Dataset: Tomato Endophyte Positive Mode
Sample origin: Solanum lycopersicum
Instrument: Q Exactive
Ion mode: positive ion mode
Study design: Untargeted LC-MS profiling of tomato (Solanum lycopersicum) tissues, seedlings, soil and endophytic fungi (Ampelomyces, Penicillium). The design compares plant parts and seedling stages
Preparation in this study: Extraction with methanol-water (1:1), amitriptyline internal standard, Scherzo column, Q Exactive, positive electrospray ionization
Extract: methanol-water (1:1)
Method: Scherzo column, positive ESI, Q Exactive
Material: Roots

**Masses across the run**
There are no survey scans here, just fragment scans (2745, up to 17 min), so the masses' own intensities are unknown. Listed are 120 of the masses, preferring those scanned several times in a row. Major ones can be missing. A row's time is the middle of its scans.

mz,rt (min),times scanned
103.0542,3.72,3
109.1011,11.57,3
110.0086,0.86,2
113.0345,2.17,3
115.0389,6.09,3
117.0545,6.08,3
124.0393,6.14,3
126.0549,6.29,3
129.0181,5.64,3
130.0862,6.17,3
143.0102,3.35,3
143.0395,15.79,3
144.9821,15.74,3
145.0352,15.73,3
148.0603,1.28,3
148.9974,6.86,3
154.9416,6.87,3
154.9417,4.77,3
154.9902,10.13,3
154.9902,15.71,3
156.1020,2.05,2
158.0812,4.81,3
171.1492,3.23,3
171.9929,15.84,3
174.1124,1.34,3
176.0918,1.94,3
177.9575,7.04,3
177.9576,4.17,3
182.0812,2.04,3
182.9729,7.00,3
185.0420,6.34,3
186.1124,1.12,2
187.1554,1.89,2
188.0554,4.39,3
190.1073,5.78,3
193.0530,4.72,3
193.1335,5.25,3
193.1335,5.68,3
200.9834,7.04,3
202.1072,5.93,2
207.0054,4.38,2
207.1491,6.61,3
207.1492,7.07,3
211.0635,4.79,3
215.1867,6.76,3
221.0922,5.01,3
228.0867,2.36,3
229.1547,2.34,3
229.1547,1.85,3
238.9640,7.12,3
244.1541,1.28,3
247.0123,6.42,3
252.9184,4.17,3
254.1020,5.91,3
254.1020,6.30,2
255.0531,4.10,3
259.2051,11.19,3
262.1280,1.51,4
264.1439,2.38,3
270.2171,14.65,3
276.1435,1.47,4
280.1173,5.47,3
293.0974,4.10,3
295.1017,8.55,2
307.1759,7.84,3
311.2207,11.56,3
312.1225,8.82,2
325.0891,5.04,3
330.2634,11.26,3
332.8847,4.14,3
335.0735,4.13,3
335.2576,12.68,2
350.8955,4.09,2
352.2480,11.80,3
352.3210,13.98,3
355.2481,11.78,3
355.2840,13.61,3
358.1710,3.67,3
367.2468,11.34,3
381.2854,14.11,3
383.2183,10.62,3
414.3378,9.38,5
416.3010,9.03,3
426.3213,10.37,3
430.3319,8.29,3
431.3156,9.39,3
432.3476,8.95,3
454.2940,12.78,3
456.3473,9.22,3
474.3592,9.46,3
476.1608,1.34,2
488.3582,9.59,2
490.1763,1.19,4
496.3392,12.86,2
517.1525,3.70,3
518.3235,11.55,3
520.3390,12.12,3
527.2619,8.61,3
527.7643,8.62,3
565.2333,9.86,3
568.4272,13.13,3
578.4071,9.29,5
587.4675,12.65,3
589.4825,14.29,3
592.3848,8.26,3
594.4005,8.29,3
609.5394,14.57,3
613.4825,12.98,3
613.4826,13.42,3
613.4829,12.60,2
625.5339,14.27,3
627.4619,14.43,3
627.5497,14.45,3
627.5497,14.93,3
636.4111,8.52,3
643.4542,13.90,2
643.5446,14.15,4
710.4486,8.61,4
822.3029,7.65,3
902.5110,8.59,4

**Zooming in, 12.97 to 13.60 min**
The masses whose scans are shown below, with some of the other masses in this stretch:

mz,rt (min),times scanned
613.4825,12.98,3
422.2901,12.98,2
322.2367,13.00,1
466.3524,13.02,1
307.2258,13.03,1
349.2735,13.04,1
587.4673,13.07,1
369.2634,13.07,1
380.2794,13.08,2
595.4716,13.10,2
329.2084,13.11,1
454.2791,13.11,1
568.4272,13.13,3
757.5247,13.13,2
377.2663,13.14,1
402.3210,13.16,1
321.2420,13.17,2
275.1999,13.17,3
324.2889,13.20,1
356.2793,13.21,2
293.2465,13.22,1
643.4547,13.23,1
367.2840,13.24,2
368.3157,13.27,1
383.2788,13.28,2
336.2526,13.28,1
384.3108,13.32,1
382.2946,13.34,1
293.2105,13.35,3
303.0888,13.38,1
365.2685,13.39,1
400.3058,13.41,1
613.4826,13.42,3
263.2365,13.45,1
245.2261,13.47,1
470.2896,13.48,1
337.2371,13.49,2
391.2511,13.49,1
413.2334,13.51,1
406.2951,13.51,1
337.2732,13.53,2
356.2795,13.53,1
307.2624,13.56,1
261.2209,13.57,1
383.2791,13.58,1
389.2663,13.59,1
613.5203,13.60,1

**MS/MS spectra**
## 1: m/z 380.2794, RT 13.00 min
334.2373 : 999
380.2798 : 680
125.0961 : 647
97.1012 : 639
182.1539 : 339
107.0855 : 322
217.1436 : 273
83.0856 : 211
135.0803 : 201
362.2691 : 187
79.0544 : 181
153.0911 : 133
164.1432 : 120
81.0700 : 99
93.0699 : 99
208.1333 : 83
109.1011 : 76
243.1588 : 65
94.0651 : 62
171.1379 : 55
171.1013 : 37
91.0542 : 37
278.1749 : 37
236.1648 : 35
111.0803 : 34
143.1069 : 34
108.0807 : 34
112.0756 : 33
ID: Likely formula C22H37NO4 ([M+H]+, ion C22H38NO4+). Estimated probability 0.95. Likely class: Fatty Acyls.
Peaks: 79.0544: C6H7+; 81.0700: C6H9+; 83.0856: C6H11+; 93.0699: C7H9+; 94.0651: C6H8N+; 97.1012: C7H13+; 107.0855: C8H11+; 109.1011: C8H13+; 125.0961: C8H13O+; 135.0803: C9H11O+; 153.0911: C9H13O2+; 164.1432: C11H18N+; 171.1379: C10H19O2+; 182.1539: C11H20NO+; 208.1333: C12H18NO2+; 217.1436: C11H21O4+; 243.1588: C13H23O4+; 334.2373: C20H32NO3+ loss of C2H6O; 362.2691: C22H36NO3+ loss of H2O; 380.2798: C22H38NO4+ (precursor)

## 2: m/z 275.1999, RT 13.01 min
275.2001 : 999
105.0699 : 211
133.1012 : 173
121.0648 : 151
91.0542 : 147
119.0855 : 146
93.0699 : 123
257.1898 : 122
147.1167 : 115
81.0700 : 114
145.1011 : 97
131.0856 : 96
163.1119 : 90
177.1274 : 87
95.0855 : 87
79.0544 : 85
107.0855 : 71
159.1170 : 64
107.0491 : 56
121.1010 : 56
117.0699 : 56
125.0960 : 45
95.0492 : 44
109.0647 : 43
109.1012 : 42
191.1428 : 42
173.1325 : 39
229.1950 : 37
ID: The ion is C18H27O2+. May be an in-source fragment. Estimated probability 1.00.
Peaks: 79.0544: C6H7+; 81.0700: C6H9+; 91.0542: C7H7+; 93.0699: C7H9+; 95.0492: C6H7O+; 95.0855: C7H11+; 105.0699: C8H9+; 107.0491: C7H7O+; 107.0855: C8H11+; 109.0647: C7H9O+; 109.1012: C8H13+; 117.0699: C9H9+; 119.0855: C9H11+; 121.0648: C8H9O+; 121.1010: C9H13+; 125.0960: C8H13O+; 131.0856: C10H11+; 133.1012: C10H13+; 145.1011: C11H13+; 147.1167: C11H15+; 159.1170: C12H15+; 163.1119: C11H15O+; 173.1325: C13H17+; 177.1274: C12H17O+ loss of C6H10O; 191.1428: C13H19O+ loss of C5H8O; 229.1950: C17H25+ loss of CH2O2; 257.1898: C18H25O+ loss of H2O; 275.2001: C18H27O2+ (precursor)

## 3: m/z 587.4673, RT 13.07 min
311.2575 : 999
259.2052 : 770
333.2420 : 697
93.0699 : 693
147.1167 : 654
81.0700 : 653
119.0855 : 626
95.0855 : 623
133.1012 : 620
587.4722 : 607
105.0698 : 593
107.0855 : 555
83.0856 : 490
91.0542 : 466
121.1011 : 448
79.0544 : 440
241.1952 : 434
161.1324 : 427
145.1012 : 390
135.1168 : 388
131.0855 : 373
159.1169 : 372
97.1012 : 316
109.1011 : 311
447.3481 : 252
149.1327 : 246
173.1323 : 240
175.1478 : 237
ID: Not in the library, but it fragments like DG 36:6 offset by -26.0157 = -C2H2. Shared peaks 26, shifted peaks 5. Ion C37H63O5+, neutral C37H62O5. The formula is firmer than the structure.
Peaks: 79.0544: C6H7+; 81.0700: C6H9+; 83.0856: C6H11+; 91.0542: C7H7+; 93.0699: C7H9+; 95.0855: C7H11+; 97.1012: C7H13+; 105.0698: C8H9+; 107.0855: C8H11+; 109.1011: C8H13+; 119.0855: C9H11+; 121.1011: C9H13+; 131.0855: C10H11+; 133.1012: C10H13+; 135.1168: C10H15+; 145.1012: C11H13+; 147.1167: C11H15+; 149.1327: C11H17+; 159.1169: C12H15+; 161.1324: C12H17+; 173.1323: C13H17+; 175.1478: C13H19+; 259.2052: C18H27O+; 587.4722: C37H63O5+ (precursor)

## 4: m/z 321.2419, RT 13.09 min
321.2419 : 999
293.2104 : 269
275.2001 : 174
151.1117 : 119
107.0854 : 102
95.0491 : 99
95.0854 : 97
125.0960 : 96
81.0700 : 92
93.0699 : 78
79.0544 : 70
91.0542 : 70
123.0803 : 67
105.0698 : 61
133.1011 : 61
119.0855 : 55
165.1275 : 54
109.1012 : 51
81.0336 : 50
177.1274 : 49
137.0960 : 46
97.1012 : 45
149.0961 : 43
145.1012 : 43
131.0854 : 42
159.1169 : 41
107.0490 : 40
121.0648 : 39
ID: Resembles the [M+H-H2O]+ spectrum of FA 18:3;O2 (m/z 293.2111); the precursor differs by +C2H4. 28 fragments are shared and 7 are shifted. That gives C20H33O3+. The formula is firmer than the structure.
Peaks: 79.0544: C6H7+; 81.0336: C5H5O+; 81.0700: C6H9+; 91.0542: C7H7+; 93.0699: C7H9+; 95.0491: C6H7O+; 95.0854: C7H11+; 97.1012: C7H13+; 105.0698: C8H9+; 107.0490: C7H7O+; 107.0854: C8H11+; 109.1012: C8H13+; 119.0855: C9H11+; 121.0648: C8H9O+; 123.0803: C8H11O+; 125.0960: C8H13O+; 131.0854: C10H11+; 133.1011: C10H13+; 137.0960: C9H13O+; 145.1012: C11H13+; 149.0961: C10H13O+; 151.1117: C10H15O+; 159.1169: C12H15+; 165.1275: C11H17O+; 177.1274: C12H17O+; 275.2001: C18H27O2+ loss of C2H6O; 293.2104: C18H29O3+ loss of C2H4; 321.2419: C20H33O3+ (precursor)

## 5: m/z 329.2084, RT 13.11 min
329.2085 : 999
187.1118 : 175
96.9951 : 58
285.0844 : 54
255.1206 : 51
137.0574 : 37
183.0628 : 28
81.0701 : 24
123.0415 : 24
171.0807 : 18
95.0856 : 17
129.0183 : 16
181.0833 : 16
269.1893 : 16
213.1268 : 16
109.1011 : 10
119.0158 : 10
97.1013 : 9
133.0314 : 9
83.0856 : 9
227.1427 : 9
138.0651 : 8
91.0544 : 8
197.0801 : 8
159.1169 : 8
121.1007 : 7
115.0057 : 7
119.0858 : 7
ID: The ion is C19H30NaO3+. This ion alone may not settle the call. Estimated probability 0.91.
Peaks: 81.0701: C6H9+; 83.0856: C6H11+; 91.0544: C7H7+; 95.0856: C7H11+; 97.1013: C7H13+; 109.1011: C8H13+; 123.0415: C5H8NaO2+; 137.0574: C6H10NaO2+; 159.1169: C12H15+; 171.0807: C12H11O+; 181.0833: C8H14NaO3+; 187.1118: C13H15O+; 227.1427: C16H19O+; 269.1893: C19H25O+; 329.2085: C19H30NaO3+ (precursor)

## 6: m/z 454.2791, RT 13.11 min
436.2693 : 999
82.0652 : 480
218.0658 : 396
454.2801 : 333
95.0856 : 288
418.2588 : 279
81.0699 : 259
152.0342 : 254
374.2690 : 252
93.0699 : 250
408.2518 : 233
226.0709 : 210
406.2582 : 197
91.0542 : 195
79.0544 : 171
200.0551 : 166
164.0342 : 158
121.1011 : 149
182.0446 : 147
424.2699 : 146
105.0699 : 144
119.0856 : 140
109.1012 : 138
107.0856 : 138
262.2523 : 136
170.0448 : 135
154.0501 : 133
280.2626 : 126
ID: The ion is C24H40NO7+. Estimated probability 0.92.
Peaks: 79.0544: C6H7+; 81.0699: C6H9+; 82.0652: C5H8N+; 91.0542: C7H7+; 93.0699: C7H9+; 95.0856: C7H11+; 105.0699: C8H9+; 107.0856: C8H11+; 109.1012: C8H13+; 119.0856: C9H11+; 121.1011: C9H13+; 152.0342: C7H6NO3+; 154.0501: C7H8NO3+; 164.0342: C8H6NO3+; 170.0448: C7H8NO4+; 182.0446: C8H8NO4+; 200.0551: C8H10NO5+; 218.0658: C8H12NO6+; 226.0709: C10H12NO5+; 262.2523: C18H32N+; 280.2626: C18H34NO+; 374.2690: C23H36NO3+ loss of CH4O4; 406.2582: C23H36NO5+ loss of CH4O2; 408.2518: C23H36O6+•; 418.2588: C24H36NO5+ loss of 2 H2O; 424.2699: C23H38NO6+ loss of CH2O; 436.2693: C24H38NO6+ loss of H2O; 454.2801: C24H40NO7+ (precursor)

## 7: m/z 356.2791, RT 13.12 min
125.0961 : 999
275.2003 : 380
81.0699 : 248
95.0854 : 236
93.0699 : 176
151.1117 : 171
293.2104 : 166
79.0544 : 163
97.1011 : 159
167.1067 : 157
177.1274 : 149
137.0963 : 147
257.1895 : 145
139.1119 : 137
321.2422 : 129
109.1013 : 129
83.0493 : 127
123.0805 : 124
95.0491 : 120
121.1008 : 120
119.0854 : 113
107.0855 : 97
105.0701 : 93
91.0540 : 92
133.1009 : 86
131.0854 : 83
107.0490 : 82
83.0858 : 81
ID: The ion is C20H38NO4+. Estimated probability 0.98. Likely class: Fatty Acyls.
Peaks: 79.0544: C6H7+; 81.0699: C6H9+; 83.0493: C5H7O+; 83.0858: C6H11+; 91.0540: C7H7+; 93.0699: C7H9+; 95.0491: C6H7O+; 95.0854: C7H11+; 97.1011: C7H13+; 105.0701: C8H9+; 107.0490: C7H7O+; 107.0855: C8H11+; 109.1013: C8H13+; 119.0854: C9H11+; 121.1008: C9H13+; 123.0805: C8H11O+; 125.0961: C8H13O+; 131.0854: C10H11+; 133.1009: C10H13+; 137.0963: C9H13O+; 139.1119: C9H15O+; 151.1117: C10H15O+; 167.1067: C10H15O2+; 177.1274: C12H17O+; 257.1895: C18H25O+; 275.2003: C18H27O2+; 293.2104: C18H29O3+; 321.2422: C20H33O3+ loss of H2O + NH3

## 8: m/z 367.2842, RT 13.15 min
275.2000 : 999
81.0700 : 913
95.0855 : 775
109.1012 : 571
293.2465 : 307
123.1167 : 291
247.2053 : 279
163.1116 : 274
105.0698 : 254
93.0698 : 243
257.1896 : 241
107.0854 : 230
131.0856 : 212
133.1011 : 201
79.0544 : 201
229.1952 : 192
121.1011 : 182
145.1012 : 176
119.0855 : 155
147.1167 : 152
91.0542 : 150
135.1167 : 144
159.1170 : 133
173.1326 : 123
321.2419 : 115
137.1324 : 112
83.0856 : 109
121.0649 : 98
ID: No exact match. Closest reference: FA 18:2;O3 ([M+H-H2O]+ 311.2217), shifted by +56.0626 (+C4H8). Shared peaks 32, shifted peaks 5. Ion formula C22H39O4+. Likely change: C4H8 more (longer chain). The scaffold is a hypothesis.
Peaks: 79.0544: C6H7+; 81.0700: C6H9+; 83.0856: C6H11+; 91.0542: C7H7+; 93.0698: C7H9+; 95.0855: C7H11+; 105.0698: C8H9+; 107.0854: C8H11+; 109.1012: C8H13+; 119.0855: C9H11+; 121.1011: C9H13+; 123.1167: C9H15+; 131.0856: C10H11+; 133.1011: C10H13+; 135.1167: C10H15+; 137.1324: C10H17+; 145.1012: C11H13+; 147.1167: C11H15+; 159.1170: C12H15+; 163.1116: C11H15O+; 173.1326: C13H17+

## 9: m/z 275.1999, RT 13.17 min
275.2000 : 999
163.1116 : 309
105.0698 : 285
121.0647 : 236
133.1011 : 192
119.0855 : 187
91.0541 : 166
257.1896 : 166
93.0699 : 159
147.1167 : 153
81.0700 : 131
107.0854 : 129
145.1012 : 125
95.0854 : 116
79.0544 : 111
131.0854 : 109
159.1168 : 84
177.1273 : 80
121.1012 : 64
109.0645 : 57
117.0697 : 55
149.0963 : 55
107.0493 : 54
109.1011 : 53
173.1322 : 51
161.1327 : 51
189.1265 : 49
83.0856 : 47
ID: The ion is C18H27O2+. May be an in-source fragment. Estimated probability 1.00.
Peaks: 79.0544: C6H7+; 81.0700: C6H9+; 83.0856: C6H11+; 91.0541: C7H7+; 93.0699: C7H9+; 95.0854: C7H11+; 105.0698: C8H9+; 107.0493: C7H7O+; 107.0854: C8H11+; 109.0645: C7H9O+; 109.1011: C8H13+; 117.0697: C9H9+; 119.0855: C9H11+; 121.0647: C8H9O+; 121.1012: C9H13+; 131.0854: C10H11+; 133.1011: C10H13+; 145.1012: C11H13+; 147.1167: C11H15+; 149.0963: C10H13O+; 159.1168: C12H15+; 161.1327: C12H17+; 163.1116: C11H15O+; 173.1322: C13H17+; 177.1273: C12H17O+ loss of C6H10O; 189.1265: C13H17O+ loss of C5H10O; 257.1896: C18H25O+ loss of H2O; 275.2000: C18H27O2+ (precursor)

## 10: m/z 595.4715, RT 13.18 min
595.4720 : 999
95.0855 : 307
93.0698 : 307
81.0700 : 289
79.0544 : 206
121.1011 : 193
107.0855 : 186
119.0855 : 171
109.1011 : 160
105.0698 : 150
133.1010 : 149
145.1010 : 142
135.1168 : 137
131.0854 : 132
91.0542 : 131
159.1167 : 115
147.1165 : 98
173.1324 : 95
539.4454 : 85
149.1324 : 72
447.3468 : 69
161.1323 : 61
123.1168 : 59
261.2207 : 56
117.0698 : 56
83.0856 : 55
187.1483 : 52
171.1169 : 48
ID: The ion is C39H63O4+. Estimated probability 1.00.
Peaks: 79.0544: C6H7+; 81.0700: C6H9+; 83.0856: C6H11+; 91.0542: C7H7+; 93.0698: C7H9+; 95.0855: C7H11+; 105.0698: C8H9+; 107.0855: C8H11+; 109.1011: C8H13+; 117.0698: C9H9+; 119.0855: C9H11+; 121.1011: C9H13+; 123.1168: C9H15+; 131.0854: C10H11+; 133.1010: C10H13+; 135.1168: C10H15+; 145.1010: C11H13+; 147.1165: C11H15+; 149.1324: C11H17+; 159.1167: C12H15+; 161.1323: C12H17+; 171.1169: C13H15+; 173.1324: C13H17+; 187.1483: C14H19+; 261.2207: C18H29O+; 447.3468: C28H47O4+; 539.4454: C36H59O3+ loss of C3H4O; 595.4720: C39H63O4+ (precursor)

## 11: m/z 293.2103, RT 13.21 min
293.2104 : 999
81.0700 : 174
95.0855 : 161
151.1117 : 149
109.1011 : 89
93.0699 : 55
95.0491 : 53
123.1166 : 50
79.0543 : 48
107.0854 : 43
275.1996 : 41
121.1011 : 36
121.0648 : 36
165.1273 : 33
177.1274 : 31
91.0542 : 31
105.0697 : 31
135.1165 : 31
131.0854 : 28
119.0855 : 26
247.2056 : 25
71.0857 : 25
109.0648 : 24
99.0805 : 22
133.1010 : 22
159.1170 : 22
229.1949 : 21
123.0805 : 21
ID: The ion is C18H29O3+. Estimated probability 1.00. Likely class: Fatty Acyls.
Peaks: 71.0857: C5H11+; 79.0543: C6H7+; 81.0700: C6H9+; 91.0542: C7H7+; 93.0699: C7H9+; 95.0491: C6H7O+; 95.0855: C7H11+; 99.0805: C6H11O+; 105.0697: C8H9+; 107.0854: C8H11+; 109.0648: C7H9O+; 109.1011: C8H13+; 119.0855: C9H11+; 121.0648: C8H9O+; 121.1011: C9H13+; 123.0805: C8H11O+; 123.1166: C9H15+; 131.0854: C10H11+; 133.1010: C10H13+; 135.1165: C10H15+; 151.1117: C10H15O+; 159.1170: C12H15+; 165.1273: C11H17O+; 177.1274: C12H17O+; 229.1949: C17H25+ loss of CH2O2 + H2O; 247.2056: C17H27O+ loss of CH2O2; 275.1996: C18H27O2+ loss of H2O; 293.2104: C18H29O3+ (precursor)

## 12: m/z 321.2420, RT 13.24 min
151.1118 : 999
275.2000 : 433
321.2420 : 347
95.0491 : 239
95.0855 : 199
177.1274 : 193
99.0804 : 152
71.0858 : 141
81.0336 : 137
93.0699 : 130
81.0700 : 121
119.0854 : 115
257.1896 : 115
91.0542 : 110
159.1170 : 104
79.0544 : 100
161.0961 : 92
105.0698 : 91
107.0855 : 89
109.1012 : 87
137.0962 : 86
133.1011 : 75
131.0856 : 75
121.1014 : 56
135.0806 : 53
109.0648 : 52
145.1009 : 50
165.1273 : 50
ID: Likely formula C20H32O3 ([M+H]+, ion C20H33O3+). Estimated probability 0.89.
Peaks: 71.0858: C5H11+; 79.0544: C6H7+; 81.0336: C5H5O+; 81.0700: C6H9+; 91.0542: C7H7+; 93.0699: C7H9+; 95.0491: C6H7O+; 95.0855: C7H11+; 99.0804: C6H11O+; 105.0698: C8H9+; 107.0855: C8H11+; 109.0648: C7H9O+; 109.1012: C8H13+; 119.0854: C9H11+; 121.1014: C9H13+; 131.0856: C10H11+; 133.1011: C10H13+; 135.0806: C9H11O+; 137.0962: C9H13O+; 145.1009: C11H13+; 151.1118: C10H15O+; 159.1170: C12H15+; 161.0961: C11H13O+; 165.1273: C11H17O+; 177.1274: C12H17O+; 257.1896: C18H25O+; 275.2000: C18H27O2+ loss of C2H6O; 321.2420: C20H33O3+ (precursor)

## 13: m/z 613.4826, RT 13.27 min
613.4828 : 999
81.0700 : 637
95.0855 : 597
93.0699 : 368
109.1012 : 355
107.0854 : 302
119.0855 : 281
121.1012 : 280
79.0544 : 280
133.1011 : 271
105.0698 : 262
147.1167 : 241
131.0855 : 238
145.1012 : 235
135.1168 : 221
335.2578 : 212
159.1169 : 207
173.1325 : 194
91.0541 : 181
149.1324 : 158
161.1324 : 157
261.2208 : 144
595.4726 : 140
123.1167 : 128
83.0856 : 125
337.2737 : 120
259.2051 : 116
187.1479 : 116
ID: Likely formula C39H64O5 ([M+H]+, ion C39H65O5+). Estimated probability 0.95. Likely class: Glycerolipids.
Peaks: 79.0544: C6H7+; 81.0700: C6H9+; 83.0856: C6H11+; 91.0541: C7H7+; 93.0699: C7H9+; 95.0855: C7H11+; 105.0698: C8H9+; 107.0854: C8H11+; 109.1012: C8H13+; 119.0855: C9H11+; 121.1012: C9H13+; 123.1167: C9H15+; 131.0855: C10H11+; 133.1011: C10H13+; 135.1168: C10H15+; 145.1012: C11H13+; 147.1167: C11H15+; 149.1324: C11H17+; 159.1169: C12H15+; 161.1324: C12H17+; 173.1325: C13H17+; 187.1479: C14H19+; 259.2051: C18H27O+; 261.2208: C18H29O+; 335.2578: C21H35O3+; 337.2737: C21H37O3+; 595.4726: C39H63O4+ loss of H2O; 613.4828: C39H65O5+ (precursor)

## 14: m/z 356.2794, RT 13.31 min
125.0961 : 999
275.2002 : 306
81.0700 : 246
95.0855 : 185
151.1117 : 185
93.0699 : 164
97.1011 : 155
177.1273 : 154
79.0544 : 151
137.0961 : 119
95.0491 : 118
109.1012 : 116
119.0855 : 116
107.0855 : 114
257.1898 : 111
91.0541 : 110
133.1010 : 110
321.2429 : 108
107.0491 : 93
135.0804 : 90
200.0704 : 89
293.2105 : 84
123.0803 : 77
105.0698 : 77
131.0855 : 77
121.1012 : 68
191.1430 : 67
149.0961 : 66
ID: The ion is C20H38NO4+. Estimated probability 0.98. Likely class: Fatty Acyls.
Peaks: 79.0544: C6H7+; 81.0700: C6H9+; 91.0541: C7H7+; 93.0699: C7H9+; 95.0491: C6H7O+; 95.0855: C7H11+; 97.1011: C7H13+; 105.0698: C8H9+; 107.0491: C7H7O+; 107.0855: C8H11+; 109.1012: C8H13+; 119.0855: C9H11+; 121.1012: C9H13+; 123.0803: C8H11O+; 125.0961: C8H13O+; 131.0855: C10H11+; 133.1010: C10H13+; 135.0804: C9H11O+; 137.0961: C9H13O+; 149.0961: C10H13O+; 151.1117: C10H15O+; 177.1273: C12H17O+; 191.1430: C13H19O+; 257.1898: C18H25O+; 275.2002: C18H27O2+; 293.2105: C18H29O3+; 321.2429: C20H33O3+ loss of H2O + NH3

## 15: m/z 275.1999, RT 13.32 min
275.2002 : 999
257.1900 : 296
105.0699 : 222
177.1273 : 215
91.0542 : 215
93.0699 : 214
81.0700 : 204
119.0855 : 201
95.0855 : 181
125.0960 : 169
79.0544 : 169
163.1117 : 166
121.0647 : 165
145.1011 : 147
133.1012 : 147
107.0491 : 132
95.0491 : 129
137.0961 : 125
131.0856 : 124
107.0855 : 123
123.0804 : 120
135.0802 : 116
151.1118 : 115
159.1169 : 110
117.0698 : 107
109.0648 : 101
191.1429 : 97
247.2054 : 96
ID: The ion is C18H27O2+. Estimated probability 1.00. Likely class: Fatty Acyls. May be an in-source fragment.
Peaks: 79.0544: C6H7+; 81.0700: C6H9+; 91.0542: C7H7+; 93.0699: C7H9+; 95.0491: C6H7O+; 95.0855: C7H11+; 105.0699: C8H9+; 107.0491: C7H7O+; 107.0855: C8H11+; 109.0648: C7H9O+; 117.0698: C9H9+; 119.0855: C9H11+; 121.0647: C8H9O+; 123.0804: C8H11O+; 125.0960: C8H13O+; 131.0856: C10H11+; 133.1012: C10H13+; 135.0802: C9H11O+; 137.0961: C9H13O+; 145.1011: C11H13+; 151.1118: C10H15O+; 159.1169: C12H15+; 163.1117: C11H15O+; 177.1273: C12H17O+ loss of C6H10O; 191.1429: C13H19O+ loss of C5H8O; 247.2054: C17H27O+ loss of CO; 257.1900: C18H25O+ loss of H2O; 275.2002: C18H27O2+ (precursor)

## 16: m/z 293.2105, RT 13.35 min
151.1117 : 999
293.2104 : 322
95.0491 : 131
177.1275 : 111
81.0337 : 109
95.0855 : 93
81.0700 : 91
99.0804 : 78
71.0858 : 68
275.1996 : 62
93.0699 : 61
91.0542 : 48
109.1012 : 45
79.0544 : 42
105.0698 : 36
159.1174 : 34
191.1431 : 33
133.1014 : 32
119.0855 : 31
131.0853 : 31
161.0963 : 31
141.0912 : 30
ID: The ion is C18H29O3+. Estimated probability 1.00.
Peaks: 71.0858: C5H11+; 79.0544: C6H7+; 81.0337: C5H5O+; 81.0700: C6H9+; 91.0542: C7H7+; 93.0699: C7H9+; 95.0491: C6H7O+; 95.0855: C7H11+; 99.0804: C6H11O+; 109.1012: C8H13+; 151.1117: C10H15O+; 177.1275: C12H17O+; 275.1996: C18H27O2+ loss of H2O; 293.2104: C18H29O3+ (precursor)

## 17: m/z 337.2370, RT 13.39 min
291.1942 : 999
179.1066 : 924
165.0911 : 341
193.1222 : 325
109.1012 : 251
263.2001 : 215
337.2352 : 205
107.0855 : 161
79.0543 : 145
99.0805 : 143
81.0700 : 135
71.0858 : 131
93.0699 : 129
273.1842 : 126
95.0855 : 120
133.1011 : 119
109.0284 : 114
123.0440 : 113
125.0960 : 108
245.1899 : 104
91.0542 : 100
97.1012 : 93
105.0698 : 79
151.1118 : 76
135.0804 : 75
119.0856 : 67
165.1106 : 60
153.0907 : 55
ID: The ion is C20H33O4+. Estimated probability 1.00.
Peaks: 71.0858: C5H11+; 79.0543: C6H7+; 81.0700: C6H9+; 91.0542: C7H7+; 93.0699: C7H9+; 95.0855: C7H11+; 97.1012: C7H13+; 99.0805: C6H11O+; 105.0698: C8H9+; 107.0855: C8H11+; 109.0284: C6H5O2+; 109.1012: C8H13+; 119.0856: C9H11+; 123.0440: C7H7O2+; 125.0960: C8H13O+; 133.1011: C10H13+; 135.0804: C9H11O+; 151.1118: C10H15O+; 153.0907: C9H13O2+; 165.0911: C10H13O2+; 179.1066: C11H15O2+; 193.1222: C12H17O2+; 245.1899: C17H25O+ loss of C3H8O3; 263.2001: C17H27O2+ loss of C3H6O2; 273.1842: C18H25O2+; 291.1942: C18H27O3+ loss of C2H6O; 337.2352: C20H33O4+ (precursor)

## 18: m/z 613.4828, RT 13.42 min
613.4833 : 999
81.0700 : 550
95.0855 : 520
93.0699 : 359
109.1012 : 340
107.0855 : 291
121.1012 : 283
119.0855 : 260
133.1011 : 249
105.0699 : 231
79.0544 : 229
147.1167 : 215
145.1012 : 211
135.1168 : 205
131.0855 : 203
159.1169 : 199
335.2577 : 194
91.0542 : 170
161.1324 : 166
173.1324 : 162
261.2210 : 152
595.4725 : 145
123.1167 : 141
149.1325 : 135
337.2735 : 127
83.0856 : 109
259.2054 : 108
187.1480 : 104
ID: Likely formula C39H64O5 ([M+H]+, ion C39H65O5+). Estimated probability 0.96. Likely class: Glycerolipids.
Peaks: 79.0544: C6H7+; 81.0700: C6H9+; 83.0856: C6H11+; 91.0542: C7H7+; 93.0699: C7H9+; 95.0855: C7H11+; 105.0699: C8H9+; 107.0855: C8H11+; 109.1012: C8H13+; 119.0855: C9H11+; 121.1012: C9H13+; 123.1167: C9H15+; 131.0855: C10H11+; 133.1011: C10H13+; 135.1168: C10H15+; 145.1012: C11H13+; 147.1167: C11H15+; 149.1325: C11H17+; 159.1169: C12H15+; 161.1324: C12H17+; 173.1324: C13H17+; 187.1480: C14H19+; 259.2054: C18H27O+; 261.2210: C18H29O+; 335.2577: C21H35O3+; 337.2735: C21H37O3+; 595.4725: C39H63O4+ loss of H2O; 613.4833: C39H65O5+ (precursor)

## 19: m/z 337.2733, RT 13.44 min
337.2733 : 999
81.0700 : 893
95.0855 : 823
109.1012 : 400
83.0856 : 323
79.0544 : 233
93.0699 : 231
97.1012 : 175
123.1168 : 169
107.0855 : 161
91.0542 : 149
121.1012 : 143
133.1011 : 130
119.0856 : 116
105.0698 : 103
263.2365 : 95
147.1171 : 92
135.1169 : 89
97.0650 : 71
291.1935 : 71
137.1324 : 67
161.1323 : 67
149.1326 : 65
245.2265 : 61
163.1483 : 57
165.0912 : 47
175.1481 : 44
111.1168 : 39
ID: The ion is C21H37O3+. May be an in-source fragment. Estimated probability 1.00.
Peaks: 79.0544: C6H7+; 81.0700: C6H9+; 83.0856: C6H11+; 91.0542: C7H7+; 93.0699: C7H9+; 95.0855: C7H11+; 97.0650: C6H9O+; 97.1012: C7H13+; 105.0698: C8H9+; 107.0855: C8H11+; 109.1012: C8H13+; 111.1168: C8H15+; 119.0856: C9H11+; 121.1012: C9H13+; 123.1168: C9H15+; 133.1011: C10H13+; 135.1169: C10H15+; 137.1324: C10H17+; 147.1171: C11H15+; 149.1326: C11H17+; 161.1323: C12H17+; 163.1483: C12H19+; 165.0912: C10H13O2+; 175.1481: C13H19+; 245.2265: C18H29+ loss of C3H8O3; 263.2365: C18H31O+ loss of C3H6O2; 337.2733: C21H37O3+ (precursor)

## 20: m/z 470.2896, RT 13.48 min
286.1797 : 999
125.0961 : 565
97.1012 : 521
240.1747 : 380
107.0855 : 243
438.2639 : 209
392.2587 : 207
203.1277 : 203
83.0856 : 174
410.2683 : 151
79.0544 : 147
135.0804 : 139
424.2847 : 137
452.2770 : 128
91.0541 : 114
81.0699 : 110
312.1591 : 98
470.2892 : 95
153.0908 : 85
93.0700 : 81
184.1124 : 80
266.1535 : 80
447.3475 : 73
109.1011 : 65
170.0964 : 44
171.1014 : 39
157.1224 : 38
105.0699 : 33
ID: The ion is C28H40NO5+. Estimated probability 1.00.
Peaks: 79.0544: C6H7+; 81.0699: C6H9+; 83.0856: C6H11+; 91.0541: C7H7+; 93.0700: C7H9+; 97.1012: C7H13+; 107.0855: C8H11+; 109.1011: C8H13+; 125.0961: C8H13O+; 135.0804: C9H11O+; 153.0908: C9H13O2+; 170.0964: C12H12N+; 184.1124: C13H14N+; 203.1277: C10H19O4+; 240.1747: C17H22N+; 266.1535: C18H20NO+; 286.1797: C18H24NO2+; 312.1591: C19H22NO3+; 392.2587: C26H34NO2+ loss of C2H6O3; 410.2683: C26H36NO3+ loss of C2H4O2; 424.2847: C27H38NO3+ loss of CH2O2; 438.2639: C27H36NO4+ loss of CH4O; 470.2892: C28H40NO5+ (precursor)

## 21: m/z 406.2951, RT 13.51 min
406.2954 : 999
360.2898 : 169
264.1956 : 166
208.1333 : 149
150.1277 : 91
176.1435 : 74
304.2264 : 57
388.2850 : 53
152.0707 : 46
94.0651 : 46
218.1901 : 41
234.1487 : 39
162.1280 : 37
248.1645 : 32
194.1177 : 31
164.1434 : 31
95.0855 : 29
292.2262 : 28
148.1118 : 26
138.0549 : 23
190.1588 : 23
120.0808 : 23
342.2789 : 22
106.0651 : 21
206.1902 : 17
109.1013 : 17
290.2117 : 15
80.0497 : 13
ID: Likely formula C24H39NO4 ([M+H]+, ion C24H40NO4+). Estimated probability 0.73.
Peaks: 80.0497: C5H6N+; 94.0651: C6H8N+; 95.0855: C7H11+; 106.0651: C7H8N+; 109.1013: C8H13+; 120.0808: C8H10N+; 138.0549: C7H8NO2+; 148.1118: C10H14N+; 150.1277: C10H16N+; 152.0707: C8H10NO2+; 162.1280: C11H16N+; 164.1434: C11H18N+; 176.1435: C12H18N+; 190.1588: C13H20N+; 194.1177: C11H16NO2+; 206.1902: C14H24N+; 208.1333: C12H18NO2+; 218.1901: C15H24N+; 234.1487: C14H20NO2+; 248.1645: C15H22NO2+; 264.1956: C16H26NO2+; 290.2117: C18H28NO2+; 292.2262: C18H30NO2+; 304.2264: C19H30NO2+; 342.2789: C23H36NO+ loss of CH2O2 + H2O; 360.2898: C23H38NO2+ loss of CH2O2; 388.2850: C24H38NO3+ loss of H2O; 406.2954: C24H40NO4+ (precursor)

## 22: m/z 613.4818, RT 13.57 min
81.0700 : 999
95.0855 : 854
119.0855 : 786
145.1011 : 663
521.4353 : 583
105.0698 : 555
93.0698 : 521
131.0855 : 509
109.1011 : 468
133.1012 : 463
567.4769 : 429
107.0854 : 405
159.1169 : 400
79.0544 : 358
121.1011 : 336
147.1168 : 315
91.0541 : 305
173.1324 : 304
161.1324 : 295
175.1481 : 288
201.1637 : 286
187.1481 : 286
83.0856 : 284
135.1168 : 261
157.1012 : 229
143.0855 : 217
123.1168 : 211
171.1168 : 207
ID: Tentative composition C39H65O5+.
Peaks: 79.0544: C6H7+; 81.0700: C6H9+; 83.0856: C6H11+; 91.0541: C7H7+; 93.0698: C7H9+; 95.0855: C7H11+; 105.0698: C8H9+; 107.0854: C8H11+; 109.1011: C8H13+; 119.0855: C9H11+; 121.1011: C9H13+; 123.1168: C9H15+; 131.0855: C10H11+; 133.1012: C10H13+; 135.1168: C10H15+; 143.0855: C11H11+; 145.1011: C11H13+; 147.1168: C11H15+; 157.1012: C12H13+; 159.1169: C12H15+; 161.1324: C12H17+; 171.1168: C13H15+; 173.1324: C13H17+; 175.1481: C13H19+; 187.1481: C14H19+; 201.1637: C15H21+; 521.4353: C36H57O2+ loss of C3H8O3; 567.4769: C38H63O3+ loss of CH2O2

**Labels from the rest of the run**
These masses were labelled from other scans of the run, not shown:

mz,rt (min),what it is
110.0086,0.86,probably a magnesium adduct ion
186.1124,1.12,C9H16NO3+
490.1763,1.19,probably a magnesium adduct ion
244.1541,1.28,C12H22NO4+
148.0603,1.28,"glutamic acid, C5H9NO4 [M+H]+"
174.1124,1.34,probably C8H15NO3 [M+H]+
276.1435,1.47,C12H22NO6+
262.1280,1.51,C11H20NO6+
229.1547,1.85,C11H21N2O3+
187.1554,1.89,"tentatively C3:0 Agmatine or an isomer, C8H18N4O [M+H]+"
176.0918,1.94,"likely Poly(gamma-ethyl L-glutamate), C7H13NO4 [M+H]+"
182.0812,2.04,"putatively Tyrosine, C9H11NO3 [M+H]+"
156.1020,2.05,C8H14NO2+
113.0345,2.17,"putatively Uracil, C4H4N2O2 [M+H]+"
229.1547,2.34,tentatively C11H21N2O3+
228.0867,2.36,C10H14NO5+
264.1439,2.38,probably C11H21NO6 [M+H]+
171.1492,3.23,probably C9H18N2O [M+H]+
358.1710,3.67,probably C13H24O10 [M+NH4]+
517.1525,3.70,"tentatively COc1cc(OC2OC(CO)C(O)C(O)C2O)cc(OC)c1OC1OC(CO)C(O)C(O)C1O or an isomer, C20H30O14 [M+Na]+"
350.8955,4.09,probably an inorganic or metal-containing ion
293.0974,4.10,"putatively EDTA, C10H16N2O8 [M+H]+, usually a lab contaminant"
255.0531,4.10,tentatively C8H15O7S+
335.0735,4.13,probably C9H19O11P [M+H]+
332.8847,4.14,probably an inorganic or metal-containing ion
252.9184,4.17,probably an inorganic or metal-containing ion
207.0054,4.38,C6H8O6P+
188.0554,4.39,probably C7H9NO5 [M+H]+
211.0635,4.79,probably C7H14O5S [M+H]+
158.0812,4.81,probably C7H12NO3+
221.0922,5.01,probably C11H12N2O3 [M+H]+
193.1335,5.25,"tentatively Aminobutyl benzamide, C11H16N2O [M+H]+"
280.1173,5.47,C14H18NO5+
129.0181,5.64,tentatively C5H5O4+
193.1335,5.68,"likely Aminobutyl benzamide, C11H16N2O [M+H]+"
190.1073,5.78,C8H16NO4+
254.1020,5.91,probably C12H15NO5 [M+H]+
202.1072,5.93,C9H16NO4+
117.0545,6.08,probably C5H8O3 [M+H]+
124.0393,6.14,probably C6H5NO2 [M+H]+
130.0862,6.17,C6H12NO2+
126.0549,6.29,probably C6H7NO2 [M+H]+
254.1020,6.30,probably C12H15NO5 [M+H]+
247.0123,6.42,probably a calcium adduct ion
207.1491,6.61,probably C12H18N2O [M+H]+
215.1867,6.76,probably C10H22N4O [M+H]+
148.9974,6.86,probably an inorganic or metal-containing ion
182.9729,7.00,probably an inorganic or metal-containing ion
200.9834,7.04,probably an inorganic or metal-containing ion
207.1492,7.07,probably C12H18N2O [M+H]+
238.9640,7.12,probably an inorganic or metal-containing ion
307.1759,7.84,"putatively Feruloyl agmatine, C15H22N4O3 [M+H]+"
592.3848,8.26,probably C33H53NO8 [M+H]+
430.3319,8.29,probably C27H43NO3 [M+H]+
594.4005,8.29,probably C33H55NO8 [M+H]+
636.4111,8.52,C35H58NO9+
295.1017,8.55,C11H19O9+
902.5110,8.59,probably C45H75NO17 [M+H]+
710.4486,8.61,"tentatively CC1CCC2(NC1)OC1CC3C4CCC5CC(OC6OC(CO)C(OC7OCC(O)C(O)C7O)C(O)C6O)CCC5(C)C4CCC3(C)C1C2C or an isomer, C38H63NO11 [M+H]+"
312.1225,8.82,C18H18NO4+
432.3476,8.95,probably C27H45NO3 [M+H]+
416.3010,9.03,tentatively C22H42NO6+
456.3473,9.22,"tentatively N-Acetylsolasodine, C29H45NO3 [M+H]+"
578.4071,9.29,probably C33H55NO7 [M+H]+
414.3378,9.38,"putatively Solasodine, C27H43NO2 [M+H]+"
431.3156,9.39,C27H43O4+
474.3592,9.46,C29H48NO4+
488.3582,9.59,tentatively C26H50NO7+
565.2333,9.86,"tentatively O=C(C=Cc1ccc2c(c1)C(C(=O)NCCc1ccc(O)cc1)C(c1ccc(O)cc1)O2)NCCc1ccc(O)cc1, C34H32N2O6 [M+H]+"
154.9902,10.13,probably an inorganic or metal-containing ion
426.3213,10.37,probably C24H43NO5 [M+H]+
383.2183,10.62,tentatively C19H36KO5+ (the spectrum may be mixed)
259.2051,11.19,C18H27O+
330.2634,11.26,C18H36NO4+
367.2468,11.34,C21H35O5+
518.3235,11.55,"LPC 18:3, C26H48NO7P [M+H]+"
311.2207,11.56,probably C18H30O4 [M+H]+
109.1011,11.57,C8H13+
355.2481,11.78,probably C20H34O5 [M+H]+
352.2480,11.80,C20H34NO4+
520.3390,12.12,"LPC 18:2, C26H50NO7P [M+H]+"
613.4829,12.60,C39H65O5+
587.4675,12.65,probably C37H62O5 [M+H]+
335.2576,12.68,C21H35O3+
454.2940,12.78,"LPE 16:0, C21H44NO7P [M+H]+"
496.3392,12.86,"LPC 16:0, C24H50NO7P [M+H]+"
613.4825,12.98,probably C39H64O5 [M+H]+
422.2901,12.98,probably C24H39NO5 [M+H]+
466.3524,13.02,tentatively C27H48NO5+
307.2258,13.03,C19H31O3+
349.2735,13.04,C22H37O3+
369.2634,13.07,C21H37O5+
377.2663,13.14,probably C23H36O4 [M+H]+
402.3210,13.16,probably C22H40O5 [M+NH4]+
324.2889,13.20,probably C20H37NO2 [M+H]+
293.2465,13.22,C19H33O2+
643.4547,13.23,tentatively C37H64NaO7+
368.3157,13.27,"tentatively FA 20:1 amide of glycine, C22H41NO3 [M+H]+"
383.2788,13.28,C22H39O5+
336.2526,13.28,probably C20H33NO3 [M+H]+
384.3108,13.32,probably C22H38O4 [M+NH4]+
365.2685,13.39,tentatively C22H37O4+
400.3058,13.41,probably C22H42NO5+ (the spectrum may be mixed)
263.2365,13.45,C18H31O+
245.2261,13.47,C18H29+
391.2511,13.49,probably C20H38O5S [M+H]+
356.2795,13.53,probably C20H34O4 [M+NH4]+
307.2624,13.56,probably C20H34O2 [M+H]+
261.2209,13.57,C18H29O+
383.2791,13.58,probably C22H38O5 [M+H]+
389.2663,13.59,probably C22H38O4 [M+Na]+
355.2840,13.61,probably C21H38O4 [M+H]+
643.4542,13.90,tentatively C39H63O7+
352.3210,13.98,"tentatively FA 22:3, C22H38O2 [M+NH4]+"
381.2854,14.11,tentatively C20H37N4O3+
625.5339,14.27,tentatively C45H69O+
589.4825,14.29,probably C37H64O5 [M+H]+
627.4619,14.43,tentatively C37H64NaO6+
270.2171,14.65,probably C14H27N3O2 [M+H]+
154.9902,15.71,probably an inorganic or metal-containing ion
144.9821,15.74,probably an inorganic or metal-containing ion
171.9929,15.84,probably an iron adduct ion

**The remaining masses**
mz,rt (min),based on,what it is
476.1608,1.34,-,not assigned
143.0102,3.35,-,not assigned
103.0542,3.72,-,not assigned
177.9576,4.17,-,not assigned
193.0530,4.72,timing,probably [M+H-H2O]+ of the molecule that gives 211.0635 (C7H14O5S)
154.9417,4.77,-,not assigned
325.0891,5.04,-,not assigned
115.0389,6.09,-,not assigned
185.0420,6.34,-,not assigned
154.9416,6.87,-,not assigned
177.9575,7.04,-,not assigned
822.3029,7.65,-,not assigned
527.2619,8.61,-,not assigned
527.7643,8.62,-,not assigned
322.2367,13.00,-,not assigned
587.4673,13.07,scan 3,C37H63O5+
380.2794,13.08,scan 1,probably C22H37NO4 [M+H]+
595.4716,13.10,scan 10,C39H63O4+
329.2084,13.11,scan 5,probably C19H30NaO3+
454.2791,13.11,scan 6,C24H40NO7+
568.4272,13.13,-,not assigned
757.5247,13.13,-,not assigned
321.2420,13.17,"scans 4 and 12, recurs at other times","probably C20H32O3 [M+H]+ (perhaps background, or a peak's tail)"
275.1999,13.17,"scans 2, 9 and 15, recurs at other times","C18H27O2+ (perhaps background, or a peak's tail)"
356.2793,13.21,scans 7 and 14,C20H38NO4+
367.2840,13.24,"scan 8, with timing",probably [M+H]+ of the molecule that gives 384.3108 (C22H38O4)
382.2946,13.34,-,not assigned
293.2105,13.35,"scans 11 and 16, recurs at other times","C18H29O3+ (perhaps background, or a peak's tail)"
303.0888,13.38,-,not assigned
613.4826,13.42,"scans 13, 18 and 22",probably C39H64O5 [M+H]+
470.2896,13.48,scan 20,C28H40NO5+
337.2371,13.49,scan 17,C20H33O4+
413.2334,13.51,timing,probably [M+Na]+ of the molecule that gives 391.2511 (C20H38O5S)
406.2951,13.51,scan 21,probably C24H39NO4 [M+H]+
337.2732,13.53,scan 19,C21H37O3+
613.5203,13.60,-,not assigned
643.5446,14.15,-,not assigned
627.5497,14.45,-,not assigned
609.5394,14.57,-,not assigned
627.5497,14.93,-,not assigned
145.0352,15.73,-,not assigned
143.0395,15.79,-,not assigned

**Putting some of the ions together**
- At 4.79 min, 2 masses probably come from one molecule, C7H14O5S: 211.0635 [M+H]+ and 193.0530 [M+H-H2O]+.
- At 13.32 min, 2 masses probably come from one molecule, C22H38O4: 384.3108 [M+NH4]+ and 367.2840 [M+H]+.
- At 13.49 min, 2 masses probably come from one molecule, C20H38O5S: 391.2511 [M+H]+ and 413.2334 [M+Na]+.